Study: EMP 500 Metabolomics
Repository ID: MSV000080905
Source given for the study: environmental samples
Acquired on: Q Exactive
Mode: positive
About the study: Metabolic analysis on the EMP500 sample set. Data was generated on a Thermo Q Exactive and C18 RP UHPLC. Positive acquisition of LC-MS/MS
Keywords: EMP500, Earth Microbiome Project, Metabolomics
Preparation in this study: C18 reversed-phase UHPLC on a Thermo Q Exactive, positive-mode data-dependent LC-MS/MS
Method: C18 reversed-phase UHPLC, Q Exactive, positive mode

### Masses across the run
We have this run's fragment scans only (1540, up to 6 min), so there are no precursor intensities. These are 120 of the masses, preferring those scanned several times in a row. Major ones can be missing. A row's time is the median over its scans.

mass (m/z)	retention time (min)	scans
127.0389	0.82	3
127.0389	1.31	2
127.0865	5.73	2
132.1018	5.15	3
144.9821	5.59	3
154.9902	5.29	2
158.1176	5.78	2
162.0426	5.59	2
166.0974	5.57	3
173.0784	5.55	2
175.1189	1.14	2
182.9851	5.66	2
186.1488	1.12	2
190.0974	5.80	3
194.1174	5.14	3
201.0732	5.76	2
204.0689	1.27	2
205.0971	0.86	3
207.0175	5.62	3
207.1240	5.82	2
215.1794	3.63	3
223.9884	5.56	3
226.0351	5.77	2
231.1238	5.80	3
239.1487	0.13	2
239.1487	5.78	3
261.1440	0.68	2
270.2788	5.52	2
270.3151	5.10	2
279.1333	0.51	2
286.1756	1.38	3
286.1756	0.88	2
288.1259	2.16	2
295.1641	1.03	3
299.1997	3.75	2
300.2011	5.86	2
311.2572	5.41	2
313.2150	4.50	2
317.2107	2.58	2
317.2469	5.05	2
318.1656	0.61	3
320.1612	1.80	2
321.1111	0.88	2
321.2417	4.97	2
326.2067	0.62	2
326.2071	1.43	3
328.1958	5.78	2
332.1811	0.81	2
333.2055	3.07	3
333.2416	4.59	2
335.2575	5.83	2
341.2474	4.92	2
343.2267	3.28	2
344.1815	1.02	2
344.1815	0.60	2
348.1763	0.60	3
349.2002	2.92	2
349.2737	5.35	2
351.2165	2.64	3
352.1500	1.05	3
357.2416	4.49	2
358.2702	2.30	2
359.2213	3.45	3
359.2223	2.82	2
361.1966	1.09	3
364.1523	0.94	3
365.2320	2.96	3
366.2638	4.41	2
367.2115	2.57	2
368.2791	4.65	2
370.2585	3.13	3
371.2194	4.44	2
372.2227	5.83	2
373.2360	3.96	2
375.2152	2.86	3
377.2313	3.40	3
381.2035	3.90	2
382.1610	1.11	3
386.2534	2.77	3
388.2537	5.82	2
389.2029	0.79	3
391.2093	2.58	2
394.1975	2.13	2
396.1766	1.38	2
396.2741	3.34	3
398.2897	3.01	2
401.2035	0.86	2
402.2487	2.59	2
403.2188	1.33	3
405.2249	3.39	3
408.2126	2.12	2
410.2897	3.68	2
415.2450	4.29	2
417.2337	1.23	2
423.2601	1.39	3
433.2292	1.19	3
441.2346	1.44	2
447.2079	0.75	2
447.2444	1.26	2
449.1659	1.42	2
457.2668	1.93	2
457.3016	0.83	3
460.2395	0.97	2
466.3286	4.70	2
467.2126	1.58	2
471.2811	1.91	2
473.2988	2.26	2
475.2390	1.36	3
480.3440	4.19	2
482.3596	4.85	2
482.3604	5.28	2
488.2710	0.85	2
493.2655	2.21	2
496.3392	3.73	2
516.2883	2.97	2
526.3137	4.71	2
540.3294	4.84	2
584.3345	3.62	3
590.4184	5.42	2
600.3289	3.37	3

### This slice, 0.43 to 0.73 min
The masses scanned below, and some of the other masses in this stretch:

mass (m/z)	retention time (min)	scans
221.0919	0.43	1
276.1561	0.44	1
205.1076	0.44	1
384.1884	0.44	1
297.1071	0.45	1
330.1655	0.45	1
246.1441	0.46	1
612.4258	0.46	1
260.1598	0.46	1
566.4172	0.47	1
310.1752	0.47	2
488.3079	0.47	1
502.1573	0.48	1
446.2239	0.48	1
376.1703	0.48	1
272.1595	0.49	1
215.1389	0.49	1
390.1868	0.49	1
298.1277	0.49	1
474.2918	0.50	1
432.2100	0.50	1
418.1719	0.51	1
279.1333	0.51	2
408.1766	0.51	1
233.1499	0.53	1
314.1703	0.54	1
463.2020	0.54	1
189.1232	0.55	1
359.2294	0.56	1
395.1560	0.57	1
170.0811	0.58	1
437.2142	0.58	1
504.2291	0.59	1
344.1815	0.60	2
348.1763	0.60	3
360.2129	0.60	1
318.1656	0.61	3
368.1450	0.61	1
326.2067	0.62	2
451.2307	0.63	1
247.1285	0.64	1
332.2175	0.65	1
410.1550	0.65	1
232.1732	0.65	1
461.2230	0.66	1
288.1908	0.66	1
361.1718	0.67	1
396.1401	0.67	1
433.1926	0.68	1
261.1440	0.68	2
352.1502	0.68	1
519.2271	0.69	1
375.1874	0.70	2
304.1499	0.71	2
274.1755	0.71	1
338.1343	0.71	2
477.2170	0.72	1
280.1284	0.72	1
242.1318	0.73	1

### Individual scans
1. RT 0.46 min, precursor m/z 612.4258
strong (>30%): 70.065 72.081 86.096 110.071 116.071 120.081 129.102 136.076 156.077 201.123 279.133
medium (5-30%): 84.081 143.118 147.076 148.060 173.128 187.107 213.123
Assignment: Fragments with one fitting formula: 147.076 C5H11N2O3+, 143.118 C7H15N2O+, 136.076 C8H10NO+, 120.081 C8H10N+, 116.071 C5H10NO2+, 110.071 C5H8N3+, 86.096 C5H12N+, 84.081 C5H10N+, 72.081 C4H10N+, 70.065 C4H8N+.

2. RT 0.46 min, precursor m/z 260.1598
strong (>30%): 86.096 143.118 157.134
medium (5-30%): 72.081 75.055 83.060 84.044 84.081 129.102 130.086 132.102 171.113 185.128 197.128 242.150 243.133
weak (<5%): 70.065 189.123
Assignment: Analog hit: Gly-Ile | CCC(C)C(NC(=O)CN)C(=O)O | [M+H]+ | delta +71.0371 | +C3H5NO. Likely C11H21N3O4, observed as [M+H]+. The formula is firmer than the structure.
Peaks:
  70.065 C4H8N+ (C7H14N2O4 lost)
  72.081 C4H10N+ (C7H12N2O4 lost)
  75.055 C2H7N2O+ (C9H15NO3 lost)
  84.044 C4H6NO+ (C7H16N2O3 lost)
  84.081 C5H10N+ (C6H12N2O4 lost)
  86.096 C5H12N+ (C6H10N2O4 lost)
  129.102 C6H13N2O+ (C5H9NO3 lost)
  130.086 C6H12NO2+ (C5H10N2O2 lost)
  132.102 C6H14NO2+ (C5H8N2O2 lost)
  143.118 C7H15N2O+ (C4H7NO3 lost)
  157.134 C8H17N2O+ (C3H5NO3 lost)
  171.113 C8H15N2O2+ (C3H7NO2 lost)
  189.123 C8H17N2O3+ (C3H5NO lost)
  197.128 C10H17N2O2+ (CH5NO2 lost)
  242.150 C11H20N3O3+ (H2O lost)
  243.133 C11H19N2O4+ (NH3 lost)

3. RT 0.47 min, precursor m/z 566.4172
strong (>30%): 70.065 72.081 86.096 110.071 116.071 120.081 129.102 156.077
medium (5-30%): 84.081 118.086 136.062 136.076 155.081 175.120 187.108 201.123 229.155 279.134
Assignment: Best ion formula, uncertain: C29H61NO7P+. This spectrum alone may not be enough to confirm it. Confidence 0.54.
Peaks:
  70.065 C4H8N+
  72.081 C4H10N+
  84.081 C5H10N+
  86.096 C5H12N+
  116.071 C5H10NO2+
  118.086 C5H12NO2+
  120.081 C8H10N+
  136.076 C8H10NO+

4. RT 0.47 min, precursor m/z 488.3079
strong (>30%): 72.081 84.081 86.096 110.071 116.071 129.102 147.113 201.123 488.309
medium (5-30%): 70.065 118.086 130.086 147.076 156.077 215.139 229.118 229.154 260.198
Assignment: Likely formula C22H41N5O7 ([M+H]+, ion C22H42N5O7+). Confidence 0.85. Likely class: Polypeptides.
Possible structures for C22H41N5O7 [M+H]+ (probability):
  CC(C)CC(NC(=O)C(N)CCC(=O)O)C(=O)NC(C(=O)NC(CCCCN)C(=O)O)C(C)C (in silico): 0.05
  CCC(C)C(NC(=O)C(N)CCC(=O)O)C(=O)NC(C(=O)NC(CCCCN)C(=O)O)C(C)C (in silico): 0.03
  CC(C)CC(N)C(=O)NC(CCC(=O)O)C(=O)NC(C(=O)NC(CCCCN)C(=O)O)C(C)C (in silico): 0.03
  something else: 0.89
Peaks:
  70.065 C4H8N+
  72.081 C4H10N+
  84.081 C5H10N+
  86.096 C5H12N+
  110.071 C5H8N3+
  116.071 C5H10NO2+
  118.086 C5H12NO2+
  129.102 C6H13N2O+
  130.086 C6H12NO2+
  147.076 C5H11N2O3+
  147.113 C6H15N2O2+
  156.077 C6H10N3O2+
  201.123 C9H17N2O3+
  215.139 C10H19N2O3+
  229.118 C10H17N2O4+
  229.154 C11H21N2O3+
  260.198 C12H26N3O3+
  488.309 C22H42N5O7+ precursor

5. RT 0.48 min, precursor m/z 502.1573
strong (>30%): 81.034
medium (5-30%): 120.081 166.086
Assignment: Fragments with one fitting formula: 120.081 C8H10N+, 81.034 C5H5O+. Candidate ion formulas, none certain: C20H29N3O10P+, score 0.21; C25H25N3NaO7+, score 0.17.

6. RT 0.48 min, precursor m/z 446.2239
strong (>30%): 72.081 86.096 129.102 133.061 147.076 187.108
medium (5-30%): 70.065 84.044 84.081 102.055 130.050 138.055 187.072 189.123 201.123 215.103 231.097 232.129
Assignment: Likely formula C18H31N5O8 ([M+H]+, ion C18H32N5O8+). Confidence 0.74.
Peaks:
  70.065 C4H8N+
  72.081 C4H10N+
  84.044 C4H6NO+
  84.081 C5H10N+
  86.096 C5H12N+
  102.055 C4H8NO2+
  129.102 C6H13N2O+
  130.050 C5H8NO3+
  133.061 C4H9N2O3+
  138.055 C7H8NO2+
  147.076 C5H11N2O3+
  187.072 C7H11N2O4+
  187.108 C8H15N2O3+
  189.123 C8H17N2O3+
  201.123 C9H17N2O3+
  215.103 C9H15N2O4+
  231.097 C9H15N2O5+
  232.129 C9H18N3O4+

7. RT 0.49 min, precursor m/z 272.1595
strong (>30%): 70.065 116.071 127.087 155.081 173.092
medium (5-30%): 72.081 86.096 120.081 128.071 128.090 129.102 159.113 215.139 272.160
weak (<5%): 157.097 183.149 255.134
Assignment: Tentatively Gly-Pro-Val, CC(C)C(NC(=O)C1CCCN1C(=O)CN)C(=O)O or a related isomer (C12H21N3O4, [M+H]+). Confidence 0.66. Likely class: Polypeptides.
Peaks:
  70.065 C4H8N+
  72.081 C4H10N+
  86.096 C5H12N+ (C7H10N2O4 lost)
  116.071 C5H10NO2+ (C7H12N2O2 lost)
  120.081 C8H10N+ (C4H12N2O4 lost)
  127.087 C6H11N2O+ (C6H11NO3 lost)
  128.071 C6H10NO2+ (C6H12N2O2 lost)
  129.102 C6H13N2O+ (C6H9NO3 lost)
  155.081 C7H11N2O2+ (C5H11NO2 lost)
  159.113 C7H15N2O2+ (C5H7NO2 lost)
  173.092 C7H13N2O3+ (C5H9NO lost)
  215.139 C10H19N2O3+ (C2H3NO lost)
  272.160 C12H22N3O4+ precursor

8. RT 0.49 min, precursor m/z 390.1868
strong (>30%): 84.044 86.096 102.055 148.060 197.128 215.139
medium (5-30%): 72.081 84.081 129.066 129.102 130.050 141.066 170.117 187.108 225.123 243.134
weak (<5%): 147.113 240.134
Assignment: Tentatively Leu-Glu-Glu, CC(C)CC(N)C(=O)NC(CCC(=O)O)C(=O)NC(CCC(=O)O)C(=O)O or a related isomer (C16H27N3O8, [M+H]+). Confidence 0.52.
Possible structures for C16H27N3O8 [M+H]+ (probability):
  Leu-Glu-Glu, CC(C)CC(N)C(=O)NC(CCC(=O)O)C(=O)NC(CCC(=O)O)C(=O)O: 0.40
  Ile-Glu-Glu, CCC(C)C(N)C(=O)NC(CCC(=O)O)C(=O)NC(CCC(=O)O)C(=O)O: 0.06
  something else: 0.54
Peaks:
  72.081 C4H10N+
  84.044 C4H6NO+
  84.081 C5H10N+
  86.096 C5H12N+
  102.055 C4H8NO2+
  129.066 C5H9N2O2+
  129.102 C6H13N2O+
  130.050 C5H8NO3+
  141.066 C6H9N2O2+
  147.113 C6H15N2O2+
  148.060 C5H10NO4+
  170.117 C9H16NO2+
  187.108 C8H15N2O3+
  197.128 C10H17N2O2+ (C6H11NO6 lost)
  215.139 C10H19N2O3+ (C6H9NO5 lost)
  225.123 C11H17N2O3+ (C5H11NO5 lost)
  240.134 C11H18N3O3+ (C5H10O5 lost)
  243.134 C11H19N2O4+ (C5H9NO4 lost)

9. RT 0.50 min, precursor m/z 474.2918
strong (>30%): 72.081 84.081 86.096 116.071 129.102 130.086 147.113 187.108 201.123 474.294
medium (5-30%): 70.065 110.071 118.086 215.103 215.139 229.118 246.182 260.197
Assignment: Likely formula C21H39N5O7 ([M+H]+, ion C21H40N5O7+). This scan alone may not settle the call. Confidence 0.71.
Peaks:
  70.065 C4H8N+
  72.081 C4H10N+
  84.081 C5H10N+
  86.096 C5H12N+
  110.071 C5H8N3+
  116.071 C5H10NO2+
  118.086 C5H12NO2+
  129.102 C6H13N2O+
  130.086 C6H12NO2+
  147.113 C6H15N2O2+
  187.108 C8H15N2O3+
  201.123 C9H17N2O3+
  215.103 C9H15N2O4+
  215.139 C10H19N2O3+
  229.118 C10H17N2O4+
  246.182 C11H24N3O3+
  260.197 C12H26N3O3+
  474.294 C21H40N5O7+ precursor

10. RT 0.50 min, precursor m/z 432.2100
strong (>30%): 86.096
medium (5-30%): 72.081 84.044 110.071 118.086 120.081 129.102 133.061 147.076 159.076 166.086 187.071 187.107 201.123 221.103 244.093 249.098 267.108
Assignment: Best ion formula, uncertain: C17H30N5O8+. Confidence 0.74.
Peaks:
  72.081 C4H10N+
  84.044 C4H6NO+
  86.096 C5H12N+
  110.071 C5H8N3+
  118.086 C5H12NO2+
  120.081 C8H10N+
  129.102 C6H13N2O+
  133.061 C4H9N2O3+
  147.076 C5H11N2O3+
  159.076 C6H11N2O3+
  166.086 C9H12NO2+
  187.071 C7H11N2O4+
  187.107 C8H15N2O3+
  201.123 C9H17N2O3+
  221.103 C10H13N4O2+
  244.093 C9H14N3O5+ (C8H16N2O3 lost)
  249.098 C10H17O7+ (C7H13N5O lost)

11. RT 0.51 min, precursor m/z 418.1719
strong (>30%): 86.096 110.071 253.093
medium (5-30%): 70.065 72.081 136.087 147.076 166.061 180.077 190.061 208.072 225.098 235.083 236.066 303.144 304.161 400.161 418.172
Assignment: [M+H]+ of C19H23N5O6; probably NC(CC(=O)O)C(=O)NC(Cc1cnc[nH]1)C(=O)NC(Cc1ccccc1)C(=O)O or a near isomer. Confidence 0.82. Likely class: Polypeptides.
Peaks:
  70.065 C4H8N+
  72.081 C4H10N+
  86.096 C5H12N+
  110.071 C5H8N3+
  136.087 C7H10N3+
  147.076 C5H11N2O3+
  166.061 C7H8N3O2+
  180.077 C8H10N3O2+
  190.061 C9H8N3O2+
  208.072 C9H10N3O3+
  225.098 C9H13N4O3+ (C10H11NO3 lost)
  235.083 C10H11N4O3+ (C9H13NO3 lost)
  236.066 C10H10N3O4+ (C9H14N2O2 lost)
  253.093 C10H13N4O4+ (C9H11NO2 lost)
  303.144 C15H19N4O3+ (C4H5NO3 lost)
  400.161 C19H22N5O5+ (H2O lost)
  418.172 C19H24N5O6+ precursor

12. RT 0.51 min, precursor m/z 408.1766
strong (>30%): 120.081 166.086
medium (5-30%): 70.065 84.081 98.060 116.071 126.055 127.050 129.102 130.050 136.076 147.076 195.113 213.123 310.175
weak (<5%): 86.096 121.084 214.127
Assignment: Likely formula C19H25N3O7 ([M+H]+, ion C19H26N3O7+). Confidence 0.71.
Peaks:
  70.065 C4H8N+
  84.081 C5H10N+
  86.096 C5H12N+
  98.060 C5H8NO+
  116.071 C5H10NO2+
  120.081 C8H10N+
  126.055 C6H8NO2+
  127.050 C5H7N2O2+
  129.102 C6H13N2O+
  130.050 C5H8NO3+
  136.076 C8H10NO+
  147.076 C5H11N2O3+
  166.086 C9H12NO2+
  195.113 C10H15N2O2+
  213.123 C10H17N2O3+ (C9H9NO4 lost)
  310.175 C15H24N3O4+ (C4H2O3 lost)

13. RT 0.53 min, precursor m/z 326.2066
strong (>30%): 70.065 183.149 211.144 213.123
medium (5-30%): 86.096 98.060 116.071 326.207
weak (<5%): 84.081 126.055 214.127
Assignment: Tentatively Ile-Pro-Pro, CCC(C)C(N)C(=O)N1CCCC1C(=O)N1CCCC1C(=O)O or a related isomer (C16H27N3O4, [M+H]+). Confidence 0.57. Likely class: Polypeptides.
Peaks:
  70.065 C4H8N+
  86.096 C5H12N+
  98.060 C5H8NO+
  116.071 C5H10NO2+
  126.055 C6H8NO2+
  183.149 C10H19N2O+ (C6H9NO3 lost)
  211.144 C11H19N2O2+ (C5H9NO2 lost)
  213.123 C10H17N2O3+ (C6H11NO lost)
  326.207 C16H28N3O4+ precursor

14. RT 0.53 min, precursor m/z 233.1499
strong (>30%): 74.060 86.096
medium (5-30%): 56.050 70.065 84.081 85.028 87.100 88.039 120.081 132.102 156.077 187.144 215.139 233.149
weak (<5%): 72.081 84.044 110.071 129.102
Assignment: Likely formula C10H20N2O4 ([M+H]+, ion C10H21N2O4+). Confidence 0.96. Likely class: Carboxylic acids and derivatives.
Peaks:
  56.050 C3H6N+ (C7H15NO4 lost)
  70.065 C4H8N+ (C6H13NO4 lost)
  72.081 C4H10N+ (C6H11NO4 lost)
  74.060 C3H8NO+ (C7H13NO3 lost)
  84.044 C4H6NO+ (C6H15NO3 lost)
  84.081 C5H10N+ (C5H11NO4 lost)
  85.028 C4H5O2+ (C6H16N2O2 lost)
  86.096 C5H12N+ (C5H9NO4 lost)
  88.039 C3H6NO2+ (C7H15NO2 lost)
  120.081 C8H10N+
  129.102 C6H13N2O+ (C4H8O3 lost)
  132.102 C6H14NO2+ (C4H7NO2 lost)
  187.144 C9H19N2O2+ (CH2O2 lost)
  215.139 C10H19N2O3+ (H2O lost)
  233.149 C10H21N2O4+ precursor

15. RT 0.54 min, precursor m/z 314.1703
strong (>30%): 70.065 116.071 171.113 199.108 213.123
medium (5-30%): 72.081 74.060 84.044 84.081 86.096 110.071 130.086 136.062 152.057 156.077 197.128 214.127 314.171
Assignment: [M+H]+ of C14H23N3O5; probably Thr-Pro-Pro, CC(O)C(N)C(=O)N1CCCC1C(=O)N1CCCC1C(=O)O or a near isomer. Confidence 0.74.
Peaks:
  70.065 C4H8N+
  72.081 C4H10N+
  74.060 C3H8NO+
  84.044 C4H6NO+
  84.081 C5H10N+
  86.096 C5H12N+
  110.071 C5H8N3+
  116.071 C5H10NO2+ (C9H14N2O3 lost)
  130.086 C6H12NO2+ (C8H12N2O3 lost)
  156.077 C6H10N3O2+ (C8H14O3 lost)
  171.113 C8H15N2O2+ (C6H9NO3 lost)
  197.128 C10H17N2O2+ (C4H7NO3 lost)
  199.108 C9H15N2O3+ (C5H9NO2 lost)
  213.123 C10H17N2O3+ (C4H7NO2 lost)
  314.171 C14H24N3O5+ precursor

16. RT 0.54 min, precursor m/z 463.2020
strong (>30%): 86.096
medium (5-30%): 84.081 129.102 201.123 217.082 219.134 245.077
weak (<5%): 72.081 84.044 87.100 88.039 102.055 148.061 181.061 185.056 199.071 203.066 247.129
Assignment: The ion is C18H31N4O10+. Confidence 0.99. Likely class: Polypeptides.
Peaks:
  72.081 C4H10N+
  84.081 C5H10N+
  86.096 C5H12N+
  88.039 C3H6NO2+
  102.055 C4H8NO2+
  129.102 C6H13N2O+
  181.061 C8H9N2O3+
  185.056 C7H9N2O4+
  199.071 C8H11N2O4+
  201.123 C9H17N2O3+
  217.082 C8H13N2O5+
  219.134 C9H19N2O4+
  245.077 C9H13N2O6+

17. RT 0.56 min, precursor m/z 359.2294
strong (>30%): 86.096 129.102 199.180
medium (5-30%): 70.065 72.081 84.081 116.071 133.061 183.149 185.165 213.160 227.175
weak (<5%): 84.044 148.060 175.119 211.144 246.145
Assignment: Tentatively Ile-Leu-Asn, CCC(C)C(N)C(=O)NC(CC(C)C)C(=O)NC(CC(N)=O)C(=O)O or a related isomer (C16H30N4O5, [M+H]+). Confidence 0.51. Likely class: Polypeptides.
Possible structures for C16H30N4O5 [M+H]+ (probability):
  Ile-Leu-Asn, CCC(C)C(N)C(=O)NC(CC(C)C)C(=O)NC(CC(N)=O)C(=O)O: 0.05
  Leu-Ile-Asn, CCC(C)C(NC(=O)C(N)CC(C)C)C(=O)NC(CC(N)=O)C(=O)O: 0.04
  Leu-Leu-Asn, CC(C)CC(N)C(=O)NC(CC(C)C)C(=O)NC(CC(N)=O)C(=O)O: 0.04
  Ile-Ile-Asn, CCC(C)C(N)C(=O)NC(C(=O)NC(CC(N)=O)C(=O)O)C(C)CC: 0.03
  something else: 0.84
Peaks:
  70.065 C4H8N+
  72.081 C4H10N+
  84.081 C5H10N+
  86.096 C5H12N+
  116.071 C5H10NO2+
  129.102 C6H13N2O+
  133.061 C4H9N2O3+
  148.060 C5H10NO4+
  183.149 C10H19N2O+ (C6H12N2O4 lost)
  185.165 C10H21N2O+ (C6H10N2O4 lost)
  199.180 C11H23N2O+ (C5H8N2O4 lost)
  213.160 C11H21N2O2+ (C5H10N2O3 lost)
  227.175 C12H23N2O2+ (C4H8N2O3 lost)
  246.145 C10H20N3O4+ (C6H11NO lost)

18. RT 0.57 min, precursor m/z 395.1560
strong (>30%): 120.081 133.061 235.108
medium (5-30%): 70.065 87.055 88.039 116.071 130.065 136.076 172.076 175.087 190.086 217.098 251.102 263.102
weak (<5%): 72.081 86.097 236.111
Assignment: [M+H]+ of C17H22N4O7; probably Asp-Phe-Asn, NC(=O)CC(NC(=O)C(Cc1ccccc1)NC(=O)C(N)CC(=O)O)C(=O)O or a near isomer. Confidence 0.73. Likely class: Polypeptides.
Peaks:
  70.065 C4H8N+
  72.081 C4H10N+
  86.097 C5H12N+
  87.055 C3H7N2O+
  88.039 C3H6NO2+
  116.071 C5H10NO2+
  120.081 C8H10N+
  130.065 C9H8N+
  133.061 C4H9N2O3+
  136.076 C8H10NO+
  172.076 C11H10NO+
  175.087 C10H11N2O+
  190.086 C11H12NO2+
  217.098 C12H13N2O2+ (C5H10N2O5 lost)
  235.108 C12H15N2O3+ (C5H8N2O4 lost)
  251.102 C12H15N2O4+ (C5H8N2O3 lost)
  263.102 C13H15N2O4+ (C4H8N2O3 lost)

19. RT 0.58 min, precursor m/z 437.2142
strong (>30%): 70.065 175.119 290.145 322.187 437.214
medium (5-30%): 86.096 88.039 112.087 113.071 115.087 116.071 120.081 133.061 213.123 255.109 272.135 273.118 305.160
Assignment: Tentatively Asp-Arg-Phe, NC(N)=NCCCC(NC(=O)C(N)CC(=O)O)C(=O)NC(Cc1ccccc1)C(=O)O or a related isomer (C19H28N6O6, [M+H]+). Confidence 0.60. Likely class: Polypeptides.
Peaks:
  70.065 C4H8N+
  86.096 C5H12N+
  88.039 C3H6NO2+
  112.087 C5H10N3+
  113.071 C5H9N2O+
  115.087 C5H11N2O+
  116.071 C5H10NO2+
  120.081 C8H10N+
  133.061 C4H9N2O3+
  175.119 C6H15N4O2+
  213.123 C10H17N2O3+
  255.109 C10H15N4O4+ (C9H14N2O2 lost)
  272.135 C10H18N5O4+ (C9H11NO2 lost)
  273.118 C10H17N4O5+ (C9H12N2O lost)
  290.145 C10H20N5O5+ (C9H9NO lost)
  305.160 C15H21N4O3+ (C4H8N2O3 lost)
  322.187 C15H24N5O3+ (C4H5NO3 lost)
  437.214 C19H29N6O6+ precursor

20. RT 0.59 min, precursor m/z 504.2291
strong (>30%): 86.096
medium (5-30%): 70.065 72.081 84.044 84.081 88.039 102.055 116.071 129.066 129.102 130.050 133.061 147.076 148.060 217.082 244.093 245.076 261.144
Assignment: Likely formula C20H33N5O10 ([M+H]+, ion C20H34N5O10+). Confidence 0.97.
Peaks:
  70.065 C4H8N+
  72.081 C4H10N+
  84.044 C4H6NO+
  84.081 C5H10N+
  86.096 C5H12N+
  88.039 C3H6NO2+
  102.055 C4H8NO2+
  116.071 C5H10NO2+
  129.066 C5H9N2O2+
  129.102 C6H13N2O+
  130.050 C5H8NO3+
  133.061 C4H9N2O3+
  147.076 C5H11N2O3+
  148.060 C5H10NO4+
  217.082 C8H13N2O5+
  244.093 C9H14N3O5+
  245.076 C9H13N2O6+
  261.144 C11H21N2O5+

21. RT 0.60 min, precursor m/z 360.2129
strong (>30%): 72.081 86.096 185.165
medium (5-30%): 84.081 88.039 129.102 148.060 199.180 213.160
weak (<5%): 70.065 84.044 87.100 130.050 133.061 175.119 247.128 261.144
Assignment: Likely formula C16H29N3O6 ([M+H]+, ion C16H30N3O6+). Confidence 0.98. Likely class: Polypeptides.
Possible structures for C16H29N3O6 [M+H]+ (probability):
  Val-Ile-Glu, CCC(C)C(NC(=O)C(N)C(C)C)C(=O)NC(CCC(=O)O)C(=O)O: 0.06
  Leu-Val-Glu, CC(C)CC(N)C(=O)NC(C(=O)NC(CCC(=O)O)C(=O)O)C(C)C: 0.04
  Ile-Val-Glu, CCC(C)C(N)C(=O)NC(C(=O)NC(CCC(=O)O)C(=O)O)C(C)C: 0.04
  something else: 0.86
Peaks:
  70.065 C4H8N+
  72.081 C4H10N+
  84.081 C5H10N+
  86.096 C5H12N+
  88.039 C3H6NO2+
  129.102 C6H13N2O+
  130.050 C5H8NO3+
  133.061 C4H9N2O3+
  148.060 C5H10NO4+
  185.165 C10H21N2O+ (C6H9NO5 lost)
  199.180 C11H23N2O+ (C5H7NO5 lost)
  213.160 C11H21N2O2+ (C5H9NO4 lost)

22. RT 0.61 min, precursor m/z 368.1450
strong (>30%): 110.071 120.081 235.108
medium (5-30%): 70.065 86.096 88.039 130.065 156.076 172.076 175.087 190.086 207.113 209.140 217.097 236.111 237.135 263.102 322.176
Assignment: [M+H]+ of C16H21N3O7; probably Asp-Phe-Ser, NC(CC(=O)O)C(=O)NC(Cc1ccccc1)C(=O)NC(CO)C(=O)O or a near isomer. Confidence 0.81. Likely class: Polypeptides.
Peaks:
  70.065 C4H8N+
  86.096 C5H12N+
  88.039 C3H6NO2+
  110.071 C5H8N3+
  120.081 C8H10N+
  130.065 C9H8N+
  156.076 C6H10N3O2+
  172.076 C11H10NO+ (C5H12N2O6 lost)
  175.087 C10H11N2O+ (C6H11NO6 lost)
  190.086 C11H12NO2+ (C5H10N2O5 lost)
  207.113 C11H15N2O2+ (C5H7NO5 lost)
  217.097 C12H13N2O2+ (C4H9NO5 lost)
  235.108 C12H15N2O3+ (C4H7NO4 lost)
  263.102 C13H15N2O4+ (C3H7NO3 lost)

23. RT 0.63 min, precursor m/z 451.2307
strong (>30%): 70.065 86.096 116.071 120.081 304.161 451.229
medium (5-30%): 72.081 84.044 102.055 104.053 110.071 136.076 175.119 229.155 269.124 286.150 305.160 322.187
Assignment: Tentatively Glu-Arg-Phe, NC(N)=NCCCC(NC(=O)C(N)CCC(=O)O)C(=O)NC(Cc1ccccc1)C(=O)O or a related isomer (C20H30N6O6, [M+H]+). Confidence 0.58.
Peaks:
  70.065 C4H8N+
  72.081 C4H10N+
  84.044 C4H6NO+
  86.096 C5H12N+
  102.055 C4H8NO2+
  110.071 C5H8N3+
  116.071 C5H10NO2+
  120.081 C8H10N+
  136.076 C8H10NO+
  175.119 C6H15N4O2+
  229.155 C11H21N2O3+
  269.124 C11H17N4O4+ (C9H14N2O2 lost)
  286.150 C11H20N5O4+ (C9H11NO2 lost)
  304.161 C11H22N5O5+ (C9H9NO lost)
  305.160 C15H21N4O3+ (C5H10N2O3 lost)
  322.187 C15H24N5O3+ (C5H7NO3 lost)
  451.229 C20H31N6O6+ precursor

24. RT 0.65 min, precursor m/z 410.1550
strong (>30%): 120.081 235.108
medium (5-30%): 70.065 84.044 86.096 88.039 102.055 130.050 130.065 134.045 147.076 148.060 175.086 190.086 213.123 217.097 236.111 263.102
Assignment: Tentatively Asp-Phe-Glu, NC(CC(=O)O)C(=O)NC(Cc1ccccc1)C(=O)NC(CCC(=O)O)C(=O)O or a related isomer (C18H23N3O8, [M+H]+). Confidence 0.70.
Peaks:
  70.065 C4H8N+
  84.044 C4H6NO+
  86.096 C5H12N+
  88.039 C3H6NO2+
  102.055 C4H8NO2+
  120.081 C8H10N+
  130.050 C5H8NO3+
  130.065 C9H8N+
  134.045 C4H8NO4+
  147.076 C5H11N2O3+
  148.060 C5H10NO4+
  175.086 C10H11N2O+
  190.086 C11H12NO2+
  213.123 C10H17N2O3+ (C8H7NO5 lost)
  217.097 C12H13N2O2+ (C6H11NO6 lost)
  235.108 C12H15N2O3+ (C6H9NO5 lost)
  263.102 C13H15N2O4+ (C5H9NO4 lost)

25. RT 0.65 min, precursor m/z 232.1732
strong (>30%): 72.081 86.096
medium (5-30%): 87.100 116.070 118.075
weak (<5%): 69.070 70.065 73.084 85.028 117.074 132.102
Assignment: Tentatively H-Ile-Val-OH, CCC(C)C(N)C(=O)NC(C(=O)O)C(C)C or a related isomer (C11H22N2O3, [M+H]+). What was isolated is the M+1 isotope of that ion. Confidence 0.54.

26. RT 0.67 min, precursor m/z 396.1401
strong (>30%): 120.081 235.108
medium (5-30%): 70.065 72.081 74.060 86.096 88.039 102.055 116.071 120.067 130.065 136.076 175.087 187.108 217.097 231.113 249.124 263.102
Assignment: Tentatively Asp-Phe-Asp, NC(CC(=O)O)C(=O)NC(Cc1ccccc1)C(=O)NC(CC(=O)O)C(=O)O or a related isomer (C17H21N3O8, [M+H]+). Confidence 0.67. Likely class: Polypeptides.
Peaks:
  70.065 C4H8N+
  72.081 C4H10N+
  74.060 C3H8NO+
  86.096 C5H12N+
  88.039 C3H6NO2+
  102.055 C4H8NO2+
  116.071 C5H10NO2+
  120.081 C8H10N+
  130.065 C9H8N+
  136.076 C8H10NO+
  175.087 C10H11N2O+
  187.108 C8H15N2O3+
  217.097 C12H13N2O2+ (C5H9NO6 lost)
  231.113 C13H15N2O2+ (C4H7NO6 lost)
  235.108 C12H15N2O3+ (C5H7NO5 lost)
  249.124 C13H17N2O3+ (C4H5NO5 lost)
  263.102 C13H15N2O4+ (C4H7NO4 lost)

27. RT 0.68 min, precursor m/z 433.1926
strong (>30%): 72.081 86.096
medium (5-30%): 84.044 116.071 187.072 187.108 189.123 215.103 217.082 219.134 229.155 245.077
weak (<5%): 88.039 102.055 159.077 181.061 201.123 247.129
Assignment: Likely formula C17H28N4O9 ([M+H]+, ion C17H29N4O9+). Confidence 0.88. Likely class: Polypeptides.
Peaks:
  72.081 C4H10N+
  84.044 C4H6NO+
  86.096 C5H12N+
  88.039 C3H6NO2+
  102.055 C4H8NO2+
  116.071 C5H10NO2+
  181.061 C8H9N2O3+
  187.072 C7H11N2O4+
  187.108 C8H15N2O3+
  189.123 C8H17N2O3+
  215.103 C9H15N2O4+
  217.082 C8H13N2O5+
  219.134 C9H19N2O4+
  229.155 C11H21N2O3+
  245.077 C9H13N2O6+ (C8H16N2O3 lost)

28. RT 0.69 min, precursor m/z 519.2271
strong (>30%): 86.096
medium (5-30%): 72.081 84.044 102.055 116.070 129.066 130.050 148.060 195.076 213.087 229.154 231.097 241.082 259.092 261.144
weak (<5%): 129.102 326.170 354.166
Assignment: Fragments with one fitting formula: 130.050 C5H8NO3+, 129.066 C5H9N2O2+, 116.070 C5H10NO2+, 102.055 C4H8NO2+, 86.096 C5H12N+, 84.044 C4H6NO+, 72.081 C4H10N+.

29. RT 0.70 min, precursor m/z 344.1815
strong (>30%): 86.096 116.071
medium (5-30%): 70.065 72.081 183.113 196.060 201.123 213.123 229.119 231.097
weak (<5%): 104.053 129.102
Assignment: Likely formula C15H25N3O6 ([M+H]+, ion C15H26N3O6+). Confidence 0.97. Likely class: Polypeptides.
Possible structures for C15H25N3O6 [M+H]+ (probability):
  Ile-Asp-Pro, CCC(C)C(N)C(=O)NC(CC(=O)O)C(=O)N1CCCC1C(=O)O: 0.18
  Leu-Asp-Pro, CC(C)CC(N)C(=O)NC(CC(=O)O)C(=O)N1CCCC1C(=O)O: 0.17
  something else: 0.65
Peaks:
  70.065 C4H8N+
  72.081 C4H10N+
  86.096 C5H12N+
  116.071 C5H10NO2+
  183.113 C9H15N2O2+ (C6H11NO4 lost)
  196.060 C9H10NO4+ (C6H16N2O2 lost)
  201.123 C9H17N2O3+ (C6H9NO3 lost)
  213.123 C10H17N2O3+ (C5H9NO3 lost)
  229.119 C10H17N2O4+ (C5H9NO2 lost)
  231.097 C9H15N2O5+ (C6H11NO lost)

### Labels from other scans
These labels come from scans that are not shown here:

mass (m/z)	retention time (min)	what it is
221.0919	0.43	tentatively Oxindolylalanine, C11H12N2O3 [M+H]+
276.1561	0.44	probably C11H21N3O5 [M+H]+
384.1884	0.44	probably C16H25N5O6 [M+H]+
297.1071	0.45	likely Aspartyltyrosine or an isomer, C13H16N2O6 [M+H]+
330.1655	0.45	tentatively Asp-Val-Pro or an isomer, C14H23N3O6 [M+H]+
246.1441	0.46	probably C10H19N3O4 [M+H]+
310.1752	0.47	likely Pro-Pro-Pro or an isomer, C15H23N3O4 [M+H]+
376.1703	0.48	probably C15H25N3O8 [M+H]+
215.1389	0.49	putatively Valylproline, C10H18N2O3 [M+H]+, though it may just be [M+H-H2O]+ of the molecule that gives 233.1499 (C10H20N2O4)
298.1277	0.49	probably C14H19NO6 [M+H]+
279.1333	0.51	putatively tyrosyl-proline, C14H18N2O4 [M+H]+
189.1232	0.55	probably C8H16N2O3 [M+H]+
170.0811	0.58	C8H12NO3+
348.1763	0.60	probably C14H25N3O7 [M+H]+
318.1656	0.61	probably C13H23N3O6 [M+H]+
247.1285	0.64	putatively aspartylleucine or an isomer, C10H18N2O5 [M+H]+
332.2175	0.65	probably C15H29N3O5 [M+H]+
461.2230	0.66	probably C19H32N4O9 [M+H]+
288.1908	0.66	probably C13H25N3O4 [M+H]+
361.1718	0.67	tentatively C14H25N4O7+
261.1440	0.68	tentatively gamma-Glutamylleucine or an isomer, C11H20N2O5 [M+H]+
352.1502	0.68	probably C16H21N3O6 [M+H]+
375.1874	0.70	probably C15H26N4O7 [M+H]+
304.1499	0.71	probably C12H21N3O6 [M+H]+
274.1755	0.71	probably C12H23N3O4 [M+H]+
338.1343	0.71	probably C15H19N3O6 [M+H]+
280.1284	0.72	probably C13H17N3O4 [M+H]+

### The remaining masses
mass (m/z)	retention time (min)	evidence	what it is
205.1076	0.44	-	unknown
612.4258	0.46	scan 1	unknown
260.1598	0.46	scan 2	probably C11H21N3O4 [M+H]+
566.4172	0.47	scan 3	tentatively C29H61NO7P+
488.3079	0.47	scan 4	probably C22H41N5O7 [M+H]+
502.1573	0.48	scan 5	unknown
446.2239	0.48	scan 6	probably C18H31N5O8 [M+H]+
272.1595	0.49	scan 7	tentatively Gly-Pro-Val or an isomer, C12H21N3O4 [M+H]+
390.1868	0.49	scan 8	tentatively Leu-Glu-Glu or an isomer, C16H27N3O8 [M+H]+
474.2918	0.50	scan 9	probably C21H39N5O7 [M+H]+
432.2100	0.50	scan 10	tentatively C17H30N5O8+
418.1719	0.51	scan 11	likely NC(CC(=O)O)C(=O)NC(Cc1cnc[nH]1)C(=O)NC(Cc1ccccc1)C(=O)O or an isomer, C19H23N5O6 [M+H]+
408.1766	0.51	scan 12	probably C19H25N3O7 [M+H]+
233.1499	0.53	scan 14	probably C10H20N2O4 [M+H]+
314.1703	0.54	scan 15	likely Thr-Pro-Pro or an isomer, C14H23N3O5 [M+H]+
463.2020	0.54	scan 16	C18H31N4O10+
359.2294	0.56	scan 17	tentatively Ile-Leu-Asn or an isomer, C16H30N4O5 [M+H]+
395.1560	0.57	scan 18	likely Asp-Phe-Asn or an isomer, C17H22N4O7 [M+H]+
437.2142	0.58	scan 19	tentatively Asp-Arg-Phe or an isomer, C19H28N6O6 [M+H]+
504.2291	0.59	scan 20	probably C20H33N5O10 [M+H]+
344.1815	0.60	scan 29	probably C15H25N3O6 [M+H]+
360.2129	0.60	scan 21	probably C16H29N3O6 [M+H]+
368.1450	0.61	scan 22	likely Asp-Phe-Ser or an isomer, C16H21N3O7 [M+H]+
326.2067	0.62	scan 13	tentatively Ile-Pro-Pro or an isomer, C16H27N3O4 [M+H]+
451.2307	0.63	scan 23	tentatively Glu-Arg-Phe or an isomer, C20H30N6O6 [M+H]+
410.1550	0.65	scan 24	tentatively Asp-Phe-Glu or an isomer, C18H23N3O8 [M+H]+
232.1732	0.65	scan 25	perhaps an isotope peak of C11H23N2O3+
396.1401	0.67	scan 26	tentatively Asp-Phe-Asp or an isomer, C17H21N3O8 [M+H]+
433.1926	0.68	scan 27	probably C17H28N4O9 [M+H]+
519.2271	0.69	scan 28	unknown
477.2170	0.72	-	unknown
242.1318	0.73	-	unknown